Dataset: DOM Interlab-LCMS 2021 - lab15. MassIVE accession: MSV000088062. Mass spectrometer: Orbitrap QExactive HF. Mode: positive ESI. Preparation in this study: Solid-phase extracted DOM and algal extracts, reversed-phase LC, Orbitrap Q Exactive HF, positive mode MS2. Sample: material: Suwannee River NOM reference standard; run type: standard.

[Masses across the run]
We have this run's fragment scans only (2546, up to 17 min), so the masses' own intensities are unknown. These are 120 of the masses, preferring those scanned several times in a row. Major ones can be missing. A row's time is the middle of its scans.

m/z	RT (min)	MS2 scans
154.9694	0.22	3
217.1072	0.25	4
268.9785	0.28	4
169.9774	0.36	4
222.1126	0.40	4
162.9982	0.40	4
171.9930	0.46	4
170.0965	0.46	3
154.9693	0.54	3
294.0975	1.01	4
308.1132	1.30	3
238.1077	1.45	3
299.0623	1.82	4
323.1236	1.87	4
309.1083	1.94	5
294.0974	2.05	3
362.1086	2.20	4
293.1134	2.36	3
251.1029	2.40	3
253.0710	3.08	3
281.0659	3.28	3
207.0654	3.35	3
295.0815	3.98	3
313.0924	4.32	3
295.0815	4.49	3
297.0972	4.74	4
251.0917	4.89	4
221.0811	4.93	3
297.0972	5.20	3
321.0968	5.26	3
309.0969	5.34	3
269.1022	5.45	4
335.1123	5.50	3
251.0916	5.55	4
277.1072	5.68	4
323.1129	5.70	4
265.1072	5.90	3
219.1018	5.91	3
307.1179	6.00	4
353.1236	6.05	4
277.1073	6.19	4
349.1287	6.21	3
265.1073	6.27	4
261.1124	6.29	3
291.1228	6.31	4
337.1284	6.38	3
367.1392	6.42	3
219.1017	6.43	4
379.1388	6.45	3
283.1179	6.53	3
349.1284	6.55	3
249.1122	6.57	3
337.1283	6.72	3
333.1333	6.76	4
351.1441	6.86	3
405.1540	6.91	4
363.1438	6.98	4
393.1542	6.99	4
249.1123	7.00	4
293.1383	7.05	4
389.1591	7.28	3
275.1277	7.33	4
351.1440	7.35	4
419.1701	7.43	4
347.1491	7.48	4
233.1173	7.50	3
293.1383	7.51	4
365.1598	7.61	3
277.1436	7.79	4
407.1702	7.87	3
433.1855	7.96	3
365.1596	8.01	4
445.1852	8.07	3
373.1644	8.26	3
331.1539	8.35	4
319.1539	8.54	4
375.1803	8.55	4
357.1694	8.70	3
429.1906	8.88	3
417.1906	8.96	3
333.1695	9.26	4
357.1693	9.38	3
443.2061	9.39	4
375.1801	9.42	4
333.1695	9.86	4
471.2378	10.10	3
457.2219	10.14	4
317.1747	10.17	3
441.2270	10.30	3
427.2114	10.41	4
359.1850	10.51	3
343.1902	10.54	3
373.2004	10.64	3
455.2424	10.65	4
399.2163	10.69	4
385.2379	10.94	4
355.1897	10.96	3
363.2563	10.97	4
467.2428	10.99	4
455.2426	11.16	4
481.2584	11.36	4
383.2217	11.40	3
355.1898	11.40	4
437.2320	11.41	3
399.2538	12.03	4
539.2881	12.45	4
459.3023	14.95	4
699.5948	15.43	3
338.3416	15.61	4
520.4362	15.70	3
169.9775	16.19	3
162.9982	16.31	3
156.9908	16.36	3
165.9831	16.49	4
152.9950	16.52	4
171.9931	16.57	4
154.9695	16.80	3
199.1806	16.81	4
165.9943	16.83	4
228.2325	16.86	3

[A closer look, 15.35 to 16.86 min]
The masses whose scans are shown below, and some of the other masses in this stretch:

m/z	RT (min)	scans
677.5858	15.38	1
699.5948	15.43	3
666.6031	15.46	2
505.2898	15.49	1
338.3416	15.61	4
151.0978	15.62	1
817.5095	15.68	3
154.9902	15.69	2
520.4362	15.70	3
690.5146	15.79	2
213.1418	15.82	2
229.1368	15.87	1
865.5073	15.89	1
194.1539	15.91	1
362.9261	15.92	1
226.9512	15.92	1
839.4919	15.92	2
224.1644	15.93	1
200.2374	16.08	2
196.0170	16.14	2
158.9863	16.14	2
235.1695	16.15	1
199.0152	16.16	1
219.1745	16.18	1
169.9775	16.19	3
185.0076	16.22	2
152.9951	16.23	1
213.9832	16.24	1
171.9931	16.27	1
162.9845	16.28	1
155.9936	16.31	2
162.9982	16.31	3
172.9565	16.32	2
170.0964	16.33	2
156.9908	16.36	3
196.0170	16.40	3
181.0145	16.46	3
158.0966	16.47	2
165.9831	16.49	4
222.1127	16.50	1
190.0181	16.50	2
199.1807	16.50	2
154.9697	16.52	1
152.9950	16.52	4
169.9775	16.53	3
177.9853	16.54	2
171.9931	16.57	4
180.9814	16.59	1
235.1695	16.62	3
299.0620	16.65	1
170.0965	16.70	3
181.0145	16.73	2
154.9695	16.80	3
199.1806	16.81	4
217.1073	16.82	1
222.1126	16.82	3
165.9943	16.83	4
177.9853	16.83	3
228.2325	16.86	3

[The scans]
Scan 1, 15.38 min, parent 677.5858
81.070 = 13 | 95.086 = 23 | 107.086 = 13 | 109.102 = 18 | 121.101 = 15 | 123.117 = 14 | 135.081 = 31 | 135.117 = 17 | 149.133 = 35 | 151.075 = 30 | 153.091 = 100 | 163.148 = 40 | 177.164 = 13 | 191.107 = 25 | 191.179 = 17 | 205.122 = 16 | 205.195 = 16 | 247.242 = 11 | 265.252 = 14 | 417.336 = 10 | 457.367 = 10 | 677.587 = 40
Likely formula C46H76O3 ([M+H]+, ion C46H77O3+). Estimated probability 0.70.
Ranked candidates for C46H76O3 [M+H]+:
- CCCCCCCCCCCCCCCCCC(=O)Oc1cc2c(c(C)c1C)OC(C)(CCC=C(C)CCC=C(C)CCC=C(C)C)CC2 (in silico) (0.14)
- CC(C)=CCCC(C)=CCCC(C)=CCCC(=O)Oc1c(C)c(C)c2c(c1C)CCC(C)(CCCC(C)CCCC(C)CCCC(C)C)O2 (0.04)
- none of these (0.82)
Assigned peaks:
- 677.587: precursor
- 205.195: C15H25+
- 205.122: C13H17O2+
- 191.107: C12H15O2+
- 177.164: C13H21+
- 163.148: C12H19+
- 153.091: C9H13O2+
- 151.075: C9H11O2+
- 149.133: C11H17+
- 135.117: C10H15+
- 135.081: C9H11O+
- 123.117: C9H15+
- 121.101: C9H13+
- 109.102: C8H13+
- 107.086: C8H11+
- 95.086: C7H11+
- 81.070: C6H9+

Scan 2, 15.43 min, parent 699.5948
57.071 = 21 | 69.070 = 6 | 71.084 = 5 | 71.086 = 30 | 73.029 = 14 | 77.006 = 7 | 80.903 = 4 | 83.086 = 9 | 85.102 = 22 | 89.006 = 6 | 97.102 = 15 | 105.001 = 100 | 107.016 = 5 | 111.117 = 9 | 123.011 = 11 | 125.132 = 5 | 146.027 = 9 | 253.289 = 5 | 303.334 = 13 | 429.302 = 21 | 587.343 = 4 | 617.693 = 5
Likely formula C42H82O5S ([M+H]+, ion C42H83O5S+). Estimated probability 0.85. Class: Carboxylic acids and derivatives.
Assigned peaks:
- 125.132: C9H17+
- 123.011: C3H7O3S+
- 111.117: C8H15+
- 107.016: C3H7O2S+
- 105.001: C3H5O2S+
- 97.102: C7H13+
- 89.006: C3H5OS+
- 85.102: C6H13+
- 83.086: C6H11+
- 77.006: C2H5OS+
- 73.029: C3H5O2+
- 71.086: C5H11+
- 69.070: C5H9+
- 57.071: C4H9+

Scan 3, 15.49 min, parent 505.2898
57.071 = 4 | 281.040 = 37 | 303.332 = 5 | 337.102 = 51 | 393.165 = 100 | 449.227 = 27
Ion formula probably C29H46O3PS+.

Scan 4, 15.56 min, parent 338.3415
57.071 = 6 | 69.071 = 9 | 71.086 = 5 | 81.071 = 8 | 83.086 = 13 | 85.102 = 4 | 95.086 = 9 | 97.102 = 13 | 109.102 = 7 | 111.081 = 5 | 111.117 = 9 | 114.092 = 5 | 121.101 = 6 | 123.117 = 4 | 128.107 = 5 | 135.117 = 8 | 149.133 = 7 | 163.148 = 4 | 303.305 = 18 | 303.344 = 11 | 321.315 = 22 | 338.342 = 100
The ion is C22H44NO+. Estimated probability 1.00.
Assigned peaks:
- 338.342: precursor
- 163.148: C12H19+
- 149.133: C11H17+
- 135.117: C10H15+
- 128.107: C7H14NO+
- 123.117: C9H15+
- 121.101: C9H13+
- 114.092: C6H12NO+
- 111.117: C8H15+
- 111.081: C7H11O+
- 109.102: C8H13+
- 97.102: C7H13+
- 95.086: C7H11+
- 85.102: C6H13+
- 83.086: C6H11+
- 81.071: C6H9+
- 71.086: C5H11+
- 69.071: C5H9+
- 57.071: C4H9+

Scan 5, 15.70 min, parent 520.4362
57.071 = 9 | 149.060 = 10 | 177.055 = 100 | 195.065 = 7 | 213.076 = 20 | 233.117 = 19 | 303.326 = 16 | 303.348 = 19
Likely formula C32H54O4 ([M+NH4]+, ion C32H58NO4+). A better scan would help confirm this. Estimated probability 0.92.
Assigned peaks:
- 195.065: C10H11O4+
- 177.055: C10H9O3+
- 149.060: C9H9O2+
- 57.071: C4H9+

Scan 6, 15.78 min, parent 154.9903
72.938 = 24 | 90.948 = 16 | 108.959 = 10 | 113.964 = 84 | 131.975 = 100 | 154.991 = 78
Likely inorganic or metal-containing ion. Estimated probability 0.80.

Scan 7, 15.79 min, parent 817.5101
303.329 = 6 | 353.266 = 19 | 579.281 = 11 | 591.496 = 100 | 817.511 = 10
Tentatively the lipid SQDG 32:0 (C41H78O12S, [M+Na]+). Estimated probability 0.69.
Assigned peaks:
- 817.511: precursor
- 353.266: C19H38NaO4+

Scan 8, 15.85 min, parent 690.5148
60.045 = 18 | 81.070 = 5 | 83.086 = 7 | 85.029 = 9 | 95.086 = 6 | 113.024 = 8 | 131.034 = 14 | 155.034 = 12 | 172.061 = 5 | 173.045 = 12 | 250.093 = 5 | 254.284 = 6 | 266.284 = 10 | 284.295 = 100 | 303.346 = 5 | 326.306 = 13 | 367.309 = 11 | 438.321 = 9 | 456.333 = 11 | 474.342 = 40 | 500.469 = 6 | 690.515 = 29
The ion is C37H72NO10+. A better scan would help confirm this.

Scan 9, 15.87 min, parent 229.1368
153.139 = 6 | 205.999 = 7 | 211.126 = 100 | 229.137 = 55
Likely formula C11H20N2OS ([M+H]+, ion C11H21N2OS+). Estimated probability 0.88.
Ranked candidates for C11H20N2OS [M+H]+:
- 1-[2-[propan-2-yl(propyl)amino]-1,3-thiazol-4-yl]ethanol, CCCN(c1nc(C(C)O)cs1)C(C)C (0.16)
- none of these (0.84)
Assigned peaks:
- 229.137: precursor
- 211.126: C11H19N2S+
- 153.139: C9H17N2+

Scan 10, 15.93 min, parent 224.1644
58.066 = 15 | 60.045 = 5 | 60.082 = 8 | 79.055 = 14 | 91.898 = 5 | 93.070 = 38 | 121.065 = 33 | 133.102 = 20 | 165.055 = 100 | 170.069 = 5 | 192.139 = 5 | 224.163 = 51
Ion formula probably C13H22NO2+. Estimated probability 0.87.
Assigned peaks:
- 224.163: precursor
- 192.139: C12H18NO+
- 133.102: C10H13+
- 121.065: C8H9O+
- 93.070: C7H9+
- 79.055: C6H7+
- 60.082: C3H10N+
- 60.045: C2H6NO+
- 58.066: C3H8N+

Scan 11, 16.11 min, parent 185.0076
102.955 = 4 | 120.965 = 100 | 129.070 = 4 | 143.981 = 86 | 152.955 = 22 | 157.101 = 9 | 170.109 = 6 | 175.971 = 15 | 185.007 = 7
Likely inorganic or metal-containing ion. Estimated probability 0.80.

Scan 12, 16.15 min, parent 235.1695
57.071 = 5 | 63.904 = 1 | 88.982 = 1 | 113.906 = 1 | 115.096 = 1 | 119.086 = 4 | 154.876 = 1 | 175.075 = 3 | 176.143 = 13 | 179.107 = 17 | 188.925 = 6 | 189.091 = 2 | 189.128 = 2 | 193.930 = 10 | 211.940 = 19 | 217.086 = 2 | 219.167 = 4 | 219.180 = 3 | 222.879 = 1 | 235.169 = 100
Likely formula C15H22O2 ([M+H]+, ion C15H23O2+).

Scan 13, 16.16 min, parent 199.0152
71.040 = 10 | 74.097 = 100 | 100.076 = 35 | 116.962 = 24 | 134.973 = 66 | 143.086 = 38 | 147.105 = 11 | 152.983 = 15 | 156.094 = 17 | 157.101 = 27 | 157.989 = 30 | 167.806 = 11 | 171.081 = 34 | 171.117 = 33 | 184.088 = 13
No confident formula. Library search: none.

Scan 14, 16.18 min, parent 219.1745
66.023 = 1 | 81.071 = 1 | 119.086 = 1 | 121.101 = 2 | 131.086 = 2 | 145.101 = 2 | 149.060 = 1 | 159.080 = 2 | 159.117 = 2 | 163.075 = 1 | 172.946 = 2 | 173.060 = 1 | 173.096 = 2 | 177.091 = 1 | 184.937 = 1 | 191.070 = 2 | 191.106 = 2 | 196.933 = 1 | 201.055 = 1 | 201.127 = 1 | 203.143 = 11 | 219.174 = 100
Ion formula probably C15H23O+. Estimated probability 0.84.
Ranked candidates:
- 2-[1-methyl-2,4-bis(prop-1-en-2-yl)cyclohexyl]ethenone, C=C(C)C1CCC(C)(C=C=O)C(C(=C)C)C1 as [M+H]+ (0.11)
- Isovellerdiol, CC1(C)CC2C=C(CO)C3(CO)CC3(C)C2C1 as [M+H-H2O]+ (0.07)
- none of these (0.82)
Assigned peaks:
- 219.174: precursor
- 203.143: C14H19O+
- 159.117: C12H15+
- 145.101: C11H13+
- 131.086: C10H11+
- 121.101: C9H13+
- 119.086: C9H11+
- 81.071: C6H9+

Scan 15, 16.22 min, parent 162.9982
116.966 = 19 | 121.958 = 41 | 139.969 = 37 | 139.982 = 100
Likely inorganic or metal-containing ion. A better scan would help confirm this. Estimated probability 0.78.

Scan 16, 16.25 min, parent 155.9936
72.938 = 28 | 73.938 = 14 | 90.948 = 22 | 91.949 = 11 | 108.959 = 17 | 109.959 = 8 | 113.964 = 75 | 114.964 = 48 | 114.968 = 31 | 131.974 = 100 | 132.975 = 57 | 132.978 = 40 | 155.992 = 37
Likely inorganic or metal-containing ion. Estimated probability 0.80.

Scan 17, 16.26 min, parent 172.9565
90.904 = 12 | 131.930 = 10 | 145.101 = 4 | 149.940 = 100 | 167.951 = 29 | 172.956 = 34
Likely inorganic or metal-containing ion. Estimated probability 0.80.

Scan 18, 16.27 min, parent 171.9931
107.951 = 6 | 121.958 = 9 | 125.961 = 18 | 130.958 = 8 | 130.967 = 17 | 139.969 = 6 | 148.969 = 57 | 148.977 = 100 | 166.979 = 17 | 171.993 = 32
Likely inorganic or metal-containing ion. Estimated probability 0.80.

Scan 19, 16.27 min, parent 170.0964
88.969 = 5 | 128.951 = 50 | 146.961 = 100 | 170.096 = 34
Ion formula probably C12H12N+. Some main peaks are unassigned, so the spectrum may be mixed.

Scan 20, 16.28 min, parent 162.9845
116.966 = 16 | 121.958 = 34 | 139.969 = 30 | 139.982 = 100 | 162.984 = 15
Likely inorganic or metal-containing ion. Estimated probability 0.80.

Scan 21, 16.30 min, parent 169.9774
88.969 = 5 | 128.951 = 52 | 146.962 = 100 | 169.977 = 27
Likely inorganic or metal-containing ion. Estimated probability 0.80.

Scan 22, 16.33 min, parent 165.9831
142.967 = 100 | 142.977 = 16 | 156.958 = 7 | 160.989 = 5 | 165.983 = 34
Likely inorganic or metal-containing ion. Estimated probability 0.80.

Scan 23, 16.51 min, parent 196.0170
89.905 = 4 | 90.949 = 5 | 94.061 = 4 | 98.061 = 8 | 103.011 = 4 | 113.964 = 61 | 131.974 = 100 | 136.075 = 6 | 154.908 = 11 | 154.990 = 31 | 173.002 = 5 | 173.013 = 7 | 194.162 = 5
Likely inorganic or metal-containing ion. Estimated probability 0.80.

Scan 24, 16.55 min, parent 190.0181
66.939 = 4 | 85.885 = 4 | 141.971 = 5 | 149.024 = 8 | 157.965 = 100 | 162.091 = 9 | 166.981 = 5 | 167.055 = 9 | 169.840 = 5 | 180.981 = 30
Likely inorganic or metal-containing ion. Estimated probability 0.80.

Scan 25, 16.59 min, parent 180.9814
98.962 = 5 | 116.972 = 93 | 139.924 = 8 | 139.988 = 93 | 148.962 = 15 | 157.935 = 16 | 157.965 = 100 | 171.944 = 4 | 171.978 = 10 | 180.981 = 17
Likely inorganic or metal-containing ion. Estimated probability 0.80.

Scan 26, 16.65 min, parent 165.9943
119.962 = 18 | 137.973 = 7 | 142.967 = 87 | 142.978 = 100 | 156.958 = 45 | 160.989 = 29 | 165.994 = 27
Likely inorganic or metal-containing ion. Estimated probability 0.80.

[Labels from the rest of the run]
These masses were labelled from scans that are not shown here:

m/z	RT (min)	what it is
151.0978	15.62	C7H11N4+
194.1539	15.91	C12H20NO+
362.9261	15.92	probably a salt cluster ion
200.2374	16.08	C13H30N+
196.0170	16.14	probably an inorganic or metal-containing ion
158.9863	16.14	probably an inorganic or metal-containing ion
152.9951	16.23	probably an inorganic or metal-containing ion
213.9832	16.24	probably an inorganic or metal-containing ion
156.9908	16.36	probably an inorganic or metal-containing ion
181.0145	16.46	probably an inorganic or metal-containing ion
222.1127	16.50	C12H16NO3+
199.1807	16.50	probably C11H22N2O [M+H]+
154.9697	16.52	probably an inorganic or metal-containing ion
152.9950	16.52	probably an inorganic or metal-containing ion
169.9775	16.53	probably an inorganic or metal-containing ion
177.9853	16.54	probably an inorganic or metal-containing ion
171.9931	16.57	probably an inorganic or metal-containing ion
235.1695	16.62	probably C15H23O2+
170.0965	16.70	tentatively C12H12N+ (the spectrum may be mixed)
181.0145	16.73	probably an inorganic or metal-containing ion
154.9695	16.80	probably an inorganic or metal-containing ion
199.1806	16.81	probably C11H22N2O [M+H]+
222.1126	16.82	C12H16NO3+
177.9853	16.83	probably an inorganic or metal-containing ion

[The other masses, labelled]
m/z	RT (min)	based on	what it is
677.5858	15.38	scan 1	probably C46H76O3 [M+H]+
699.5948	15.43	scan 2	probably C42H82O5S [M+H]+
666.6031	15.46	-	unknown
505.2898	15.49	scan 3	tentatively C29H46O3PS+
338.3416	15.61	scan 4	C22H44NO+
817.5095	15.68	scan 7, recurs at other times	tentatively SQDG 32:0, C41H78O12S [M+Na]+ (perhaps background, or a peak's tail)
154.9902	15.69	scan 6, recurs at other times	probably an inorganic or metal-containing ion (perhaps background, or a peak's tail)
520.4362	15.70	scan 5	probably C32H54O4 [M+NH4]+
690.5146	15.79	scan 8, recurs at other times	probably C37H72NO10+ (perhaps background, or a peak's tail)
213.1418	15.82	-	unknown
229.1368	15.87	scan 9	probably C11H20N2OS [M+H]+
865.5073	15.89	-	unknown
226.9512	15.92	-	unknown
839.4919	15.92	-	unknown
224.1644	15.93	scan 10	tentatively C13H22NO2+
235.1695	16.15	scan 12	probably C15H22O2 [M+H]+
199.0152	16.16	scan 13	unknown
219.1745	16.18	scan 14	tentatively C15H23O+
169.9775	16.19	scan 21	probably an inorganic or metal-containing ion
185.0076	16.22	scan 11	probably an inorganic or metal-containing ion
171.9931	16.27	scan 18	probably an inorganic or metal-containing ion
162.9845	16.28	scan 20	probably an inorganic or metal-containing ion
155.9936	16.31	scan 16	probably an inorganic or metal-containing ion
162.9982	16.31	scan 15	probably an inorganic or metal-containing ion
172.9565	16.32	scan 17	probably an inorganic or metal-containing ion
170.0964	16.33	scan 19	tentatively C12H12N+ (the spectrum may be mixed)
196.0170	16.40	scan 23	probably an inorganic or metal-containing ion
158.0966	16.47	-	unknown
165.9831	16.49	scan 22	probably an inorganic or metal-containing ion
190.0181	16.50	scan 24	probably an inorganic or metal-containing ion
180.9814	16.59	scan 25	probably an inorganic or metal-containing ion
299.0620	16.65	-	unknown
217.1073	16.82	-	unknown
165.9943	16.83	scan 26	probably an inorganic or metal-containing ion
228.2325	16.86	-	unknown